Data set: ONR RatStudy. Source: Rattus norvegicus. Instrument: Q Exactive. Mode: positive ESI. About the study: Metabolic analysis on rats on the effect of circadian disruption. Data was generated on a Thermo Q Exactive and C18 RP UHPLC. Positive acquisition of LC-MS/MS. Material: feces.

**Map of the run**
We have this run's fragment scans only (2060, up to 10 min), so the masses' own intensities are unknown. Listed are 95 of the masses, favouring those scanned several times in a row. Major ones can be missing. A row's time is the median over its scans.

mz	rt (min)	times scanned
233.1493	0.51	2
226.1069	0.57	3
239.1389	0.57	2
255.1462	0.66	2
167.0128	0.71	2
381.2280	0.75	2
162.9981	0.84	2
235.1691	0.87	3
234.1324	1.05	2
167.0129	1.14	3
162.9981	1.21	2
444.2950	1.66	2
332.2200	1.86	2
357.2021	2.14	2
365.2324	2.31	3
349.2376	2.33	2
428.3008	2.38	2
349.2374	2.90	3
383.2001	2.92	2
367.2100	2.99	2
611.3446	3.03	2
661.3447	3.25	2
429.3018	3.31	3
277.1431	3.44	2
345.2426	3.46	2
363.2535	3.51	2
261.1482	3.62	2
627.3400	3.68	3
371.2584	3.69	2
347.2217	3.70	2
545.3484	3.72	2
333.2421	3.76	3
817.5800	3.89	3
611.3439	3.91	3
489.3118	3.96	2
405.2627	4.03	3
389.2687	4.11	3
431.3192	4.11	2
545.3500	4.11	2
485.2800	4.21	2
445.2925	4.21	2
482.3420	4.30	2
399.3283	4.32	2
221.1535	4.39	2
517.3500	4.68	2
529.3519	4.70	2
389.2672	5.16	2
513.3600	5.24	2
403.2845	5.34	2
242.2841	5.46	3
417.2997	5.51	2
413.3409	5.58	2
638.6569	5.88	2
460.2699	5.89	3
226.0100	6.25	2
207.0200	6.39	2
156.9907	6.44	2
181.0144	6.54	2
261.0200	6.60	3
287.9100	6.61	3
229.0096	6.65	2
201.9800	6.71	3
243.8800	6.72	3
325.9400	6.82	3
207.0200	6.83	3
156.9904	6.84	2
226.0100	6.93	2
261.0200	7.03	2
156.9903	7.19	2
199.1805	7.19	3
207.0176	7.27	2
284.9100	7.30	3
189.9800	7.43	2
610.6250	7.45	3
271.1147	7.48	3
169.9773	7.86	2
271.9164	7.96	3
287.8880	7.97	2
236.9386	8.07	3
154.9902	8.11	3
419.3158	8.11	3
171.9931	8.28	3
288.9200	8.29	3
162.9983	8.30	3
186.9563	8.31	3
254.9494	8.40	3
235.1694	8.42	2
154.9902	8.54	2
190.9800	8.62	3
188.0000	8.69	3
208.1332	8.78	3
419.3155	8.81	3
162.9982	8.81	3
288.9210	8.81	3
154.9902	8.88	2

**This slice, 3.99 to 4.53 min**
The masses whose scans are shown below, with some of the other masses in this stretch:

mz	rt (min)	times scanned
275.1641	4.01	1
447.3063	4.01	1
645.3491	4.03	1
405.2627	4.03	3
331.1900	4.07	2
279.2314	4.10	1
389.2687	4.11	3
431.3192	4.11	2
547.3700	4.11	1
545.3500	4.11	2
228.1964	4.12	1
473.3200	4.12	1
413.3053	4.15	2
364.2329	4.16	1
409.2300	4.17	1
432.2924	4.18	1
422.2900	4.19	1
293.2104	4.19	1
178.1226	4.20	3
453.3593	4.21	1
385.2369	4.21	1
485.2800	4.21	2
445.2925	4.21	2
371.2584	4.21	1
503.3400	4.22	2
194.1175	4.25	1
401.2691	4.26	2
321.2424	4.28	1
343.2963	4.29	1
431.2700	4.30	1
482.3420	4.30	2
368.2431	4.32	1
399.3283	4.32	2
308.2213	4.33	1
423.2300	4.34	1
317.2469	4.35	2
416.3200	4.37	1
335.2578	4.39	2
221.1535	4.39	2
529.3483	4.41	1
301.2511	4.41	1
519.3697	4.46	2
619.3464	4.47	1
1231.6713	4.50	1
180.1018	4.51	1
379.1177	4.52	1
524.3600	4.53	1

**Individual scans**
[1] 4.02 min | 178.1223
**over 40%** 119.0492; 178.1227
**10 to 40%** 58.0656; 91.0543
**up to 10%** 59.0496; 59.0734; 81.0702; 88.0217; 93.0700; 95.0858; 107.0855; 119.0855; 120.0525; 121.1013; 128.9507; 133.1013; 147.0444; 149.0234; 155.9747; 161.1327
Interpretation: Composition C11H16NO+; not identified further. Confidence 1.00.
Annotated peaks: 58.0656 C3H8N+ (loss of C8H8O) | 59.0496 C3H7O+ (loss of C8H9N) | 91.0543 C7H7+ (loss of C4H9NO) | 119.0492 C8H7O+ (loss of C3H9N) | 178.1227 precursor
Chance of each structure for C11H16NO [M]+: (3-formylphenyl)methyl-trimethylazanium, C[N+](C)(C)Cc1cccc(C=O)c1, p=31% | (2-formylphenyl)methyl-trimethylazanium, C[N+](C)(C)Cc1ccccc1C=O, p=27% | trimethyl(phenacyl)azanium, C[N+](C)(C)CC(=O)c1ccccc1, p=16% | (4-formylphenyl)methyl-trimethylazanium, C[N+](C)(C)Cc1ccc(C=O)cc1, p=4% | something else, p=22%

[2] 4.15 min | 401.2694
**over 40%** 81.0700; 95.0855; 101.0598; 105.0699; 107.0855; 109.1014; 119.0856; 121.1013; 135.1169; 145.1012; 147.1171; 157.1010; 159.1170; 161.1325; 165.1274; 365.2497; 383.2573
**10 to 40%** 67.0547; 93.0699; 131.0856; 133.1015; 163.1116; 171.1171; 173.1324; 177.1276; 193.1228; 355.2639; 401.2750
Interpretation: Level 3: related to the [M+H-2H2O]+ ion of Muricholic acid, CC(CCC(=O)O)C1CCC2C3C(O)C(O)C4CC(O)CCC4(C)C3CCC12C, with +CO (+27.9949 Da). That gives C25H37O4+. Treat the relationship as a lead only.
Annotated peaks: 67.0547 C5H7+ | 81.0700 C6H9+ | 93.0699 C7H9+ | 95.0855 C7H11+ | 101.0598 C5H9O2+ | 105.0699 C8H9+ | 107.0855 C8H11+ | 109.1014 C8H13+ | 119.0856 C9H11+ | 131.0856 C10H11+ | 133.1015 C10H13+ | 135.1169 C10H15+ | 145.1012 C11H13+ | 147.1171 C11H15+ | 157.1010 C12H13+ | 159.1170 C12H15+ | 161.1325 C12H17+ | 163.1116 C11H15O+ | 173.1324 C13H17+ | 177.1276 C12H17O+ | 193.1228 C12H17O2+ | 355.2639 C24H35O2+ (loss of CH2O2) | 365.2497 C25H33O2+ (loss of 2 H2O) | 383.2573 C25H35O3+ (loss of H2O)

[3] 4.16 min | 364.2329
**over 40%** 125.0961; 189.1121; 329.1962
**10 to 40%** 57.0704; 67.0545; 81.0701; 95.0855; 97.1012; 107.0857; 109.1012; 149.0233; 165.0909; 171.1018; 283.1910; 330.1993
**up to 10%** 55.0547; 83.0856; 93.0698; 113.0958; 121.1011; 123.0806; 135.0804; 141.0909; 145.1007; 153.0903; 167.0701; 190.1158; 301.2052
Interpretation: Ion C17H34NO7+, likely [M+NH4]+ of C17H30O7; structure open. Confidence 0.97.
Annotated peaks: 55.0547 C4H7+ | 57.0704 C4H9+ | 67.0545 C5H7+ | 81.0701 C6H9+ | 83.0856 C6H11+ | 93.0698 C7H9+ | 95.0855 C7H11+ | 97.1012 C7H13+ | 107.0857 C8H11+ | 109.1012 C8H13+ | 113.0958 C7H13O+ | 123.0806 C8H11O+ | 125.0961 C8H13O+ | 135.0804 C9H11O+ | 141.0909 C8H13O2+ | 145.1007 C11H13+ | 149.0233 C8H5O3+ | 153.0903 C9H13O2+ | 165.0909 C10H13O2+ | 167.0701 C9H11O3+ | 171.1018 C9H15O3+ (loss of C8H19NO4) | 189.1121 C9H17O4+ (loss of C8H17NO3) | 283.1910 C16H27O4+ | 329.1962 C17H29O6+ (loss of H2O + NH3)

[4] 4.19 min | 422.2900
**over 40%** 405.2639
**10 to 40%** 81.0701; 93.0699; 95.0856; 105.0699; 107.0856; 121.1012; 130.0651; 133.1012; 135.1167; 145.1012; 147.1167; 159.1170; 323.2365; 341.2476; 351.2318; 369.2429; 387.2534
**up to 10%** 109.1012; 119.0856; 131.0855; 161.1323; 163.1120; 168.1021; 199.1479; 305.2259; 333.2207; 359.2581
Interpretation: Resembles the [M+NH4]+ spectrum of 12-Ketolithocholic acid (CC(CCC(=O)O)C1CCC2C3CCC4CC(O)CCC4(C)C3CC(=O)C12C, m/z 408.3108); the precursor differs by +O -H2. Ion C24H40NO5+, neutral C24H36O5. Treat the relationship as a lead only.
Annotated peaks: 81.0701 C6H9+ | 93.0699 C7H9+ | 95.0856 C7H11+ | 105.0699 C8H9+ | 107.0856 C8H11+ | 109.1012 C8H13+ | 119.0856 C9H11+ | 131.0855 C10H11+ | 133.1012 C10H13+ | 135.1167 C10H15+ | 145.1012 C11H13+ | 147.1167 C11H15+ | 159.1170 C12H15+ | 161.1323 C12H17+ | 163.1120 C11H15O+ | 199.1479 C15H19+ | 323.2365 C23H31O+ | 351.2318 C24H31O2+ | 369.2429 C24H33O3+ (loss of 2 H2O + NH3) | 387.2534 C24H35O4+ (loss of H2O + NH3) | 405.2639 C24H37O5+ (loss of NH3)

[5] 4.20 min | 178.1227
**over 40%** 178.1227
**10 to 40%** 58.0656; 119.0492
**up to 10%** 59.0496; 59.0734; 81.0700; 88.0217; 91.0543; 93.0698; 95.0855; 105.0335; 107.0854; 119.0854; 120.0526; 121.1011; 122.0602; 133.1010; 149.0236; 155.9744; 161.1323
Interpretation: Composition C11H16NO+; not identified further. Confidence 1.00.
Annotated peaks: 58.0656 C3H8N+ (loss of C8H8O) | 59.0496 C3H7O+ (loss of C8H9N) | 91.0543 C7H7+ (loss of C4H9NO) | 119.0492 C8H7O+ (loss of C3H9N) | 122.0602 C7H8NO+ (loss of C4H8) | 178.1227 precursor
Chance of each structure for C11H16NO [M]+: (3-formylphenyl)methyl-trimethylazanium, C[N+](C)(C)Cc1cccc(C=O)c1, p=31% | (2-formylphenyl)methyl-trimethylazanium, C[N+](C)(C)Cc1ccccc1C=O, p=27% | trimethyl(phenacyl)azanium, C[N+](C)(C)CC(=O)c1ccccc1, p=16% | (4-formylphenyl)methyl-trimethylazanium, C[N+](C)(C)Cc1ccc(C=O)cc1, p=4% | something else, p=22%

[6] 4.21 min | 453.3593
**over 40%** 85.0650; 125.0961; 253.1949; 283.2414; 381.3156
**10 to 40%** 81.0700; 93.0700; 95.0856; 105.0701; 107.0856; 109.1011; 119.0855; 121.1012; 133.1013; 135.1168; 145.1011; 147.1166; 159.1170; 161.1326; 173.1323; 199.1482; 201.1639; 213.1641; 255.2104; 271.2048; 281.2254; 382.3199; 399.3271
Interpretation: [M+H]+ of C27H48O5. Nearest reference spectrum 5beta-Bufol, CC(CCCC(C)(O)CO)C1CCC2C3C(O)CC4CC(O)CCC4(C)C3CC(O)C12C; the fit is partial, so an isomer is as likely. The spectrum does not separate it from CC(CO)C(O)CCC(C)C1CCC2C3C(O)CC4CC(O)CCC4(C)C3CC(O)C12C.
Annotated peaks: 95.0856 C7H11+ | 105.0701 C8H9+ | 107.0856 C8H11+ | 109.1011 C8H13+ | 119.0855 C9H11+ | 133.1013 C10H13+ | 135.1168 C10H15+ | 145.1011 C11H13+ | 147.1166 C11H15+ | 159.1170 C12H15+ | 161.1326 C12H17+ | 173.1323 C13H17+ | 199.1482 C15H19+ | 201.1639 C15H21+ | 213.1641 C16H21+ | 381.3156 C27H41O+ | 399.3271 C27H43O2+ (loss of 3 H2O)

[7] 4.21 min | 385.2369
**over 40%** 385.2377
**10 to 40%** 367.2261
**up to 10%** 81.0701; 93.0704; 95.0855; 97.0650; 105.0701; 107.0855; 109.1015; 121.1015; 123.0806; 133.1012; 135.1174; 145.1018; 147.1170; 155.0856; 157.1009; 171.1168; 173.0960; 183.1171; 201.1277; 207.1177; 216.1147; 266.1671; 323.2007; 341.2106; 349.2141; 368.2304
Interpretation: Composition C24H33O4+; not identified further. Confidence 0.97.
Annotated peaks: 81.0701 C6H9+ | 93.0704 C7H9+ | 95.0855 C7H11+ | 97.0650 C6H9O+ | 105.0701 C8H9+ | 107.0855 C8H11+ | 109.1015 C8H13+ | 123.0806 C8H11O+ | 133.1012 C10H13+ | 135.1174 C10H15+ | 145.1018 C11H13+ | 147.1170 C11H15+ | 155.0856 C12H11+ | 157.1009 C12H13+ | 171.1168 C13H15+ | 173.0960 C12H13O+ | 183.1171 C14H15+ | 201.1277 C14H17O+ (loss of C10H16O3) | 207.1177 C16H15+ (loss of C8H18O4) | 216.1147 C14H16O2+• | 266.1671 C19H22O+• | 323.2007 C22H27O2+ (loss of C2H6O2) | 341.2106 C22H29O3+ (loss of C2H4O) | 349.2141 C24H29O2+ (loss of 2 H2O) | 367.2261 C24H31O3+ (loss of H2O) | 385.2377 precursor

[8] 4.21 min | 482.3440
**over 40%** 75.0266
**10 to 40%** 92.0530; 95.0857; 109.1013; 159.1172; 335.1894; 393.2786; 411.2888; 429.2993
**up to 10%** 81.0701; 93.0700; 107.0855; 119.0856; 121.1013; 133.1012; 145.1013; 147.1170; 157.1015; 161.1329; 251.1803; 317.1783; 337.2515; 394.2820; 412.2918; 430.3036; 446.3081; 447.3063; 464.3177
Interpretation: Ion formula probably C27H48NO6+. A better scan would help confirm this. Some main peaks are unassigned, so the spectrum may be mixed.

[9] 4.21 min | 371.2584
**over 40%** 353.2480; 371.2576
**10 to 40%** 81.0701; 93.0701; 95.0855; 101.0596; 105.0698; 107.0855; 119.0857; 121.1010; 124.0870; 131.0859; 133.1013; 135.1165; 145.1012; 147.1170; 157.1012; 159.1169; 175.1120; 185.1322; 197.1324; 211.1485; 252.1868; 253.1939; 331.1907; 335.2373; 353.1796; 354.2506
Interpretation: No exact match. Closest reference: ChenoDeoxyCholic acid, CC(CCC(=O)O)C1CCC2C3C(O)CC4CC(O)CCC4(C)C3CCC12C ([M+H-H2O]+ 375.2894), shifted by -4.0313 (-H4). That gives C24H35O3+. The scaffold is a hypothesis.
Annotated peaks: 81.0701 C6H9+ | 93.0701 C7H9+ | 95.0855 C7H11+ | 101.0596 C5H9O2+ | 105.0698 C8H9+ | 107.0855 C8H11+ | 119.0857 C9H11+ | 131.0859 C10H11+ | 133.1013 C10H13+ | 135.1165 C10H15+ | 145.1012 C11H13+ | 147.1170 C11H15+ | 157.1012 C12H13+ | 159.1169 C12H15+ | 175.1120 C12H15O+ (loss of C12H20O2) | 185.1322 C14H17+ (loss of C10H18O3) | 197.1324 C15H17+ (loss of C9H18O3) | 211.1485 C16H19+ (loss of C8H16O3) | 335.2373 C24H31O+ (loss of 2 H2O) | 353.2480 C24H33O2+ (loss of H2O) | 371.2576 precursor

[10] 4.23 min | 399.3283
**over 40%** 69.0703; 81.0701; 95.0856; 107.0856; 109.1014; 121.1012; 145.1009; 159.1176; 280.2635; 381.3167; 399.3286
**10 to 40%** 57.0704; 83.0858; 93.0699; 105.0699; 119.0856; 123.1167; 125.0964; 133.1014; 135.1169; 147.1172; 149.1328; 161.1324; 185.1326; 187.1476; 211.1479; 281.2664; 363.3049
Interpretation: Composition C27H43O2+; not identified further. Confidence 0.92. Class: Steroids and steroid derivatives. A better scan would help confirm this.
Annotated peaks: 57.0704 C4H9+ | 69.0703 C5H9+ | 81.0701 C6H9+ | 83.0858 C6H11+ | 93.0699 C7H9+ | 95.0856 C7H11+ | 105.0699 C8H9+ | 107.0856 C8H11+ | 109.1014 C8H13+ | 119.0856 C9H11+ | 123.1167 C9H15+ | 125.0964 C8H13O+ | 133.1014 C10H13+ | 135.1169 C10H15+ | 145.1009 C11H13+ | 147.1172 C11H15+ | 149.1328 C11H17+ | 159.1176 C12H15+ | 161.1324 C12H17+ | 185.1326 C14H17+ | 187.1476 C14H19+ | 211.1479 C16H19+ (loss of C11H24O2) | 363.3049 C27H39+ (loss of 2 H2O) | 381.3167 C27H41O+ (loss of H2O) | 399.3286 precursor
Chance of each structure for C27H42O2 [M+H]+: C=C(CCCC(C)C)C1CCC2C3=CC(O)C4CC(=O)CCC4(C)C3CCC12C, p=14% | 9,10-seco-5,7,10(19),22-cholestatetraene-1,3-diol, C=C1C(=CC=C2CCCC3(C)C2CCC3C(C)C=CCC(C)C)CC(O)CC1O, p=4% | something else, p=82%

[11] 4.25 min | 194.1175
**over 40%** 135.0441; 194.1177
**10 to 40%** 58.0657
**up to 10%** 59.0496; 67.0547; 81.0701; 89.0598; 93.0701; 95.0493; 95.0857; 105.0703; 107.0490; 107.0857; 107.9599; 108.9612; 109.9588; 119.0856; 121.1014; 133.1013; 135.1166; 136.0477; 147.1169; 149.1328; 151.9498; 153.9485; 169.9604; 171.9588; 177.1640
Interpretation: Ion C11H16NO2+, likely [M+H]+ of C11H15NO2; structure open. Confidence 0.89.
Annotated peaks: 58.0657 C3H8N+ (loss of C8H8O2) | 81.0701 C6H9+ (loss of C5H7NO2) | 93.0701 C7H9+ (loss of C4H7NO2) | 95.0857 C7H11+ (loss of C4H5NO2) | 107.0490 C7H7O+ (loss of C4H9NO) | 107.0857 C8H11+ (loss of C3H5NO2) | 135.0441 C8H7O2+ (loss of C3H9N) | 135.1166 C10H15+ (loss of CHNO2) | 194.1177 precursor

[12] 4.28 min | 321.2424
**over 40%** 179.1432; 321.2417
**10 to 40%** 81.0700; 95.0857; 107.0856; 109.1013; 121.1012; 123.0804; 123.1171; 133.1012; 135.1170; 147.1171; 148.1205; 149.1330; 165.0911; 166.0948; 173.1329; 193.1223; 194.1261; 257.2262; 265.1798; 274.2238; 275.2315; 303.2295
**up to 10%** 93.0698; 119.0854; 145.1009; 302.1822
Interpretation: Ion C20H33O3+, likely [M+H]+ of C20H32O3; structure open. Confidence 0.89.
Annotated peaks: 81.0700 C6H9+ | 93.0698 C7H9+ | 95.0857 C7H11+ | 107.0856 C8H11+ | 109.1013 C8H13+ | 119.0854 C9H11+ | 123.0804 C8H11O+ (loss of C12H22O2) | 123.1171 C9H15+ (loss of C11H18O3) | 133.1012 C10H13+ (loss of C10H20O3) | 135.1170 C10H15+ (loss of C10H18O3) | 145.1009 C11H13+ (loss of C9H20O3) | 147.1171 C11H15+ (loss of C9H18O3) | 149.1330 C11H17+ (loss of C9H16O3) | 165.0911 C10H13O2+ (loss of C10H20O) | 173.1329 C13H17+ (loss of C7H16O3) | 179.1432 C12H19O+ (loss of C8H14O2) | 193.1223 C12H17O2+ (loss of C8H16O) | 257.2262 C19H29+ (loss of CH2O2 + H2O) | 265.1798 C16H25O3+ (loss of C4H8) | 321.2417 precursor
Chance of each structure for C20H32O3 [M+H]+: Isocupressic acid, C=C1CCC2C(C)(C(=O)O)CCCC2(C)C1CCC(C)=CCO, p=7% | CC1(O)CC23CCC4C(C)(C(=O)O)CCCC4(C)C2CCC1C3, p=5% | something else, p=88%

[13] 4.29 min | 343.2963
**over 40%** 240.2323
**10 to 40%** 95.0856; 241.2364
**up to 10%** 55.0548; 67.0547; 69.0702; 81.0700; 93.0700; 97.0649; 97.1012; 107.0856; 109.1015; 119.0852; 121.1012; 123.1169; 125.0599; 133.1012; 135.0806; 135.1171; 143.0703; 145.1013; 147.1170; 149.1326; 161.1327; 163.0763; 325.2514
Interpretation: Composition C19H39N2O3+; not identified further. Confidence 1.00.
Annotated peaks: 81.0700 C6H9+ | 93.0700 C7H9+ | 95.0856 C7H11+ | 107.0856 C8H11+ | 109.1015 C8H13+ | 125.0599 C7H9O2+ | 133.1012 C10H13+ | 135.1171 C10H15+ | 143.0703 C7H11O3+ | 145.1013 C11H13+ | 147.1170 C11H15+ | 161.1327 C12H17+ | 240.2323 C15H30NO+ (loss of C4H9NO2)

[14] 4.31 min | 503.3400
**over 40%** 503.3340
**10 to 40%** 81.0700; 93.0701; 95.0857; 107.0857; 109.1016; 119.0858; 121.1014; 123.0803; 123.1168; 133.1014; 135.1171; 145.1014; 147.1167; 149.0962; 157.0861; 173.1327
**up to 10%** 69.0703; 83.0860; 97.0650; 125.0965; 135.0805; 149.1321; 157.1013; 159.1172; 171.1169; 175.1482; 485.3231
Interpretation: Composition C30H47O6+; not identified further. Confidence 0.99.
Annotated peaks: 69.0703 C5H9+ | 81.0700 C6H9+ | 83.0860 C6H11+ | 93.0701 C7H9+ | 95.0857 C7H11+ | 97.0650 C6H9O+ | 107.0857 C8H11+ | 109.1016 C8H13+ | 119.0858 C9H11+ | 123.0803 C8H11O+ | 123.1168 C9H15+ | 125.0965 C8H13O+ | 133.1014 C10H13+ | 135.0805 C9H11O+ | 135.1171 C10H15+ | 145.1014 C11H13+ | 147.1167 C11H15+ | 149.0962 C10H13O+ | 149.1321 C11H17+ | 157.0861 C8H13O3+ | 157.1013 C12H13+ | 159.1172 C12H15+ | 171.1169 C13H15+ | 173.1327 C13H17+ | 175.1482 C13H19+ | 485.3231 C30H45O5+ (loss of H2O) | 503.3340 precursor

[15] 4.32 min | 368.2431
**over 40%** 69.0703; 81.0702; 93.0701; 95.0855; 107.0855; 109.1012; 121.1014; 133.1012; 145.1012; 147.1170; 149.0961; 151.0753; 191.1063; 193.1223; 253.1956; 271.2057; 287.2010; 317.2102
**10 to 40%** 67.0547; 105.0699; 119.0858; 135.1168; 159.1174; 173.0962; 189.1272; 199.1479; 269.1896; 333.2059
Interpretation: Ion C20H34NO5+, likely [M+NH4]+ of C20H30O5; structure open. Confidence 0.95.
Annotated peaks: 67.0547 C5H7+ | 69.0703 C5H9+ | 81.0702 C6H9+ | 93.0701 C7H9+ | 95.0855 C7H11+ | 105.0699 C8H9+ | 107.0855 C8H11+ | 109.1012 C8H13+ | 119.0858 C9H11+ | 133.1012 C10H13+ | 135.1168 C10H15+ | 145.1012 C11H13+ | 147.1170 C11H15+ | 149.0961 C10H13O+ | 151.0753 C9H11O2+ | 159.1174 C12H15+ | 173.0962 C12H13O+ | 189.1272 C13H17O+ (loss of C7H17NO4) | 191.1063 C12H15O2+ (loss of C8H19NO3) | 193.1223 C12H17O2+ (loss of C8H17NO3) | 199.1479 C15H19+ | 253.1956 C19H25+ | 269.1896 C19H25O+ | 271.2057 C19H27O+ | 287.2010 C19H27O2+ | 333.2059 C20H29O4+ (loss of H2O + NH3)
Chance of each structure for C20H30O5 [M+NH4]+: CC(C)C1(OO)C=C2C(=O)CC3C(C)(C(=O)O)CCCC3(C)C2CC1, p=6% | C=C1C(OO)CCC2C1(C)CCC(C)C2(C)CCC1=CC(=O)OC1O, p=3% | CC(C)C12CCC3(OO1)C(=CCC1C(C)(C(=O)O)CCCC13C)C2O, p=3% | CC1(C(=O)O)CCCC2(C)C1CCC1=CC3(C(C)(C)O)CCC12OO3, p=3% | something else, p=85%

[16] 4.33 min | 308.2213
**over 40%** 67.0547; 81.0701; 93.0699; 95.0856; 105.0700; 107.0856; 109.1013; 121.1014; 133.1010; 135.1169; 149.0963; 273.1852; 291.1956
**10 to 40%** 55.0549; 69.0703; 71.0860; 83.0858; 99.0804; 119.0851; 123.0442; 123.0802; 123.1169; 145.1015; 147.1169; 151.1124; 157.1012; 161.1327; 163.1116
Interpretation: Ion formula probably C18H30NO3+. Confidence 0.81.
Annotated peaks: 55.0549 C4H7+ | 67.0547 C5H7+ | 69.0703 C5H9+ | 71.0860 C5H11+ | 81.0701 C6H9+ | 83.0858 C6H11+ | 93.0699 C7H9+ | 95.0856 C7H11+ | 99.0804 C6H11O+ | 105.0700 C8H9+ | 107.0856 C8H11+ | 109.1013 C8H13+ (loss of C10H17NO3) | 119.0851 C9H11+ (loss of C9H19NO3) | 123.0442 C7H7O2+ (loss of C11H23NO) | 123.0802 C8H11O+ (loss of C10H19NO2) | 123.1169 C9H15+ (loss of C9H15NO3) | 133.1010 C10H13+ (loss of C8H17NO3) | 135.1169 C10H15+ (loss of C8H15NO3) | 145.1015 C11H13+ (loss of C7H17NO3) | 147.1169 C11H15+ (loss of C7H15NO3) | 149.0963 C10H13O+ (loss of C8H17NO2) | 151.1124 C10H15O+ (loss of C8H15NO2) | 157.1012 C12H13+ | 161.1327 C12H17+ (loss of C6H13NO3) | 163.1116 C11H15O+ (loss of C7H15NO2) | 273.1852 C18H25O2+ (loss of H2O + NH3) | 291.1956 C18H27O3+ (loss of NH3)

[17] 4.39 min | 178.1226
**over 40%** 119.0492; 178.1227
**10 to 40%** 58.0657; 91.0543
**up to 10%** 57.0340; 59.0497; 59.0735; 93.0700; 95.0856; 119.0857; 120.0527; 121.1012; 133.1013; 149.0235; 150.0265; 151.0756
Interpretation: Composition C11H16NO+; not identified further. Confidence 1.00.
Annotated peaks: 57.0340 C3H5O+ (loss of C8H11N) | 58.0657 C3H8N+ (loss of C8H8O) | 59.0497 C3H7O+ (loss of C8H9N) | 91.0543 C7H7+ (loss of C4H9NO) | 119.0492 C8H7O+ (loss of C3H9N) | 178.1227 precursor
Chance of each structure for C11H16NO [M]+: (3-formylphenyl)methyl-trimethylazanium, C[N+](C)(C)Cc1cccc(C=O)c1, p=31% | (2-formylphenyl)methyl-trimethylazanium, C[N+](C)(C)Cc1ccccc1C=O, p=27% | trimethyl(phenacyl)azanium, C[N+](C)(C)CC(=O)c1ccccc1, p=16% | (4-formylphenyl)methyl-trimethylazanium, C[N+](C)(C)Cc1ccc(C=O)cc1, p=4% | something else, p=22%

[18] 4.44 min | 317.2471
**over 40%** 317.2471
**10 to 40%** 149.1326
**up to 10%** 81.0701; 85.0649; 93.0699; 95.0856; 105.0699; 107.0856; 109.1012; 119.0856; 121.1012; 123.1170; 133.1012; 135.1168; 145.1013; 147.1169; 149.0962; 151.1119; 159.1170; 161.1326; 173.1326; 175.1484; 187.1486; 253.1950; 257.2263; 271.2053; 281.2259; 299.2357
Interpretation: Composition C21H33O2+; not identified further. Confidence 1.00.
Annotated peaks: 81.0701 C6H9+ | 85.0649 C5H9O+ | 93.0699 C7H9+ | 95.0856 C7H11+ | 105.0699 C8H9+ | 107.0856 C8H11+ | 109.1012 C8H13+ | 119.0856 C9H11+ (loss of C12H22O2) | 123.1170 C9H15+ (loss of C12H18O2) | 133.1012 C10H13+ (loss of C11H20O2) | 135.1168 C10H15+ (loss of C11H18O2) | 145.1013 C11H13+ (loss of C10H20O2) | 147.1169 C11H15+ (loss of C10H18O2) | 149.0962 C10H13O+ (loss of C11H20O) | 149.1326 C11H17+ (loss of C10H16O2) | 151.1119 C10H15O+ (loss of C11H18O) | 159.1170 C12H15+ (loss of C9H18O2) | 161.1326 C12H17+ (loss of C9H16O2) | 173.1326 C13H17+ (loss of C8H16O2) | 175.1484 C13H19+ (loss of C8H14O2) | 187.1486 C14H19+ (loss of C7H14O2) | 253.1950 C19H25+ | 257.2263 C19H29+ (loss of C2H4O2) | 271.2053 C19H27O+ (loss of C2H6O) | 281.2259 C21H29+ (loss of 2 H2O) | 299.2357 C21H31O+ (loss of H2O) | 317.2471 precursor

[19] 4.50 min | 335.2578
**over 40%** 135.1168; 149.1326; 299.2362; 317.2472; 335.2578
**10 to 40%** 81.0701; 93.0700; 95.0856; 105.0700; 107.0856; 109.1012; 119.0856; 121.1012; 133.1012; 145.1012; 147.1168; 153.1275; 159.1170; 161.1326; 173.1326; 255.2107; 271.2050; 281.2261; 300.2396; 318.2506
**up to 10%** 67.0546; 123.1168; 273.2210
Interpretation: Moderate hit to 11-Keto-pregnanediol, CC(O)C1CCC2C3CCC4CC(O)CCC4(C)C3C(=O)CC12C; C21H34O3 as [M+H]+. The formula is firmer than the structure.
Annotated peaks: 95.0856 C7H11+ | 105.0700 C8H9+ | 107.0856 C8H11+ | 109.1012 C8H13+ | 119.0856 C9H11+ | 123.1168 C9H15+ | 133.1012 C10H13+ | 135.1168 C10H15+ | 145.1012 C11H13+ (loss of C10H22O3) | 147.1168 C11H15+ (loss of C10H20O3) | 149.1326 C11H17+ (loss of C10H18O3) | 159.1170 C12H15+ (loss of C9H20O3) | 161.1326 C12H17+ (loss of C9H18O3) | 173.1326 C13H17+ (loss of C8H18O3) | 255.2107 C19H27+ | 281.2261 C21H29+ (loss of 3 H2O) | 299.2362 C21H31O+ (loss of 2 H2O) | 317.2472 C21H33O2+ (loss of H2O) | 335.2578 precursor

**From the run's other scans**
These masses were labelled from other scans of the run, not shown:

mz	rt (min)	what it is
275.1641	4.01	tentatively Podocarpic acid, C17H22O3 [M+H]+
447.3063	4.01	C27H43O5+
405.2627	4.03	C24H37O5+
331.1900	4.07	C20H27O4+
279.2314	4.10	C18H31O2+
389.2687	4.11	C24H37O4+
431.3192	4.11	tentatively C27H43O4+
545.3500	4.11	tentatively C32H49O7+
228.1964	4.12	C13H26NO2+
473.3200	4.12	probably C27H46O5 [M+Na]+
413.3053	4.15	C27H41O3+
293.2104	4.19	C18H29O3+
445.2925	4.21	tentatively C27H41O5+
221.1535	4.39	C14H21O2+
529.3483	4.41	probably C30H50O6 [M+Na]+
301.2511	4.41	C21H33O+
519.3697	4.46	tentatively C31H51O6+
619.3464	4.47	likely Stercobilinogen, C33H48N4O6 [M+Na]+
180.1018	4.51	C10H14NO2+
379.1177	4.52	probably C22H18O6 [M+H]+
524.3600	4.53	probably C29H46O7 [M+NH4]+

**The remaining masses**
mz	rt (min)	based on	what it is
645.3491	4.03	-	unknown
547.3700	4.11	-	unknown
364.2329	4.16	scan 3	probably C17H30O7 [M+NH4]+
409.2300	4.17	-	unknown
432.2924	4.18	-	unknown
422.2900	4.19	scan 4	probably C24H36O5 [M+NH4]+
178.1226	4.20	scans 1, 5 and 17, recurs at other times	C11H16NO+ (perhaps background, or a peak's tail)
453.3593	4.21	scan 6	tentatively 5beta-Bufol or an isomer, C27H48O5 [M+H]+
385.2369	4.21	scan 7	C24H33O4+
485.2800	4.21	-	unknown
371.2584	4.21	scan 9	C24H35O3+
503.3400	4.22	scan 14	C30H47O6+
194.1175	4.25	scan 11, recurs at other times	probably C11H15NO2 [M+H]+ (perhaps background, or a peak's tail)
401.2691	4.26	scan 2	C25H37O4+
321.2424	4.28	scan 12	probably C20H32O3 [M+H]+
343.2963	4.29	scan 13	C19H39N2O3+
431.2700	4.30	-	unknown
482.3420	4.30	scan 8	tentatively C27H48NO6+ (the spectrum may be mixed)
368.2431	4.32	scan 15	probably C20H30O5 [M+NH4]+
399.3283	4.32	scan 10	probably C27H43O2+
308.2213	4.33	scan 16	tentatively C18H30NO3+
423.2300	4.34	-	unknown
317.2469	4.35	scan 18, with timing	probably [M+H-H2O]+ of the molecule that gives 335.2578 (tentatively 11-Keto-pregnanediol or an isomer)
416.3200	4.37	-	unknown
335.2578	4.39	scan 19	tentatively 11-Keto-pregnanediol or an isomer, C21H34O3 [M+H]+
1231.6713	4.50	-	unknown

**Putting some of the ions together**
- At 4.39 min, 2 masses probably come from one molecule, tentatively 11-Keto-pregnanediol or an isomer (C21H34O3): 335.2578 [M+H]+ and 317.2469 [M+H-H2O]+.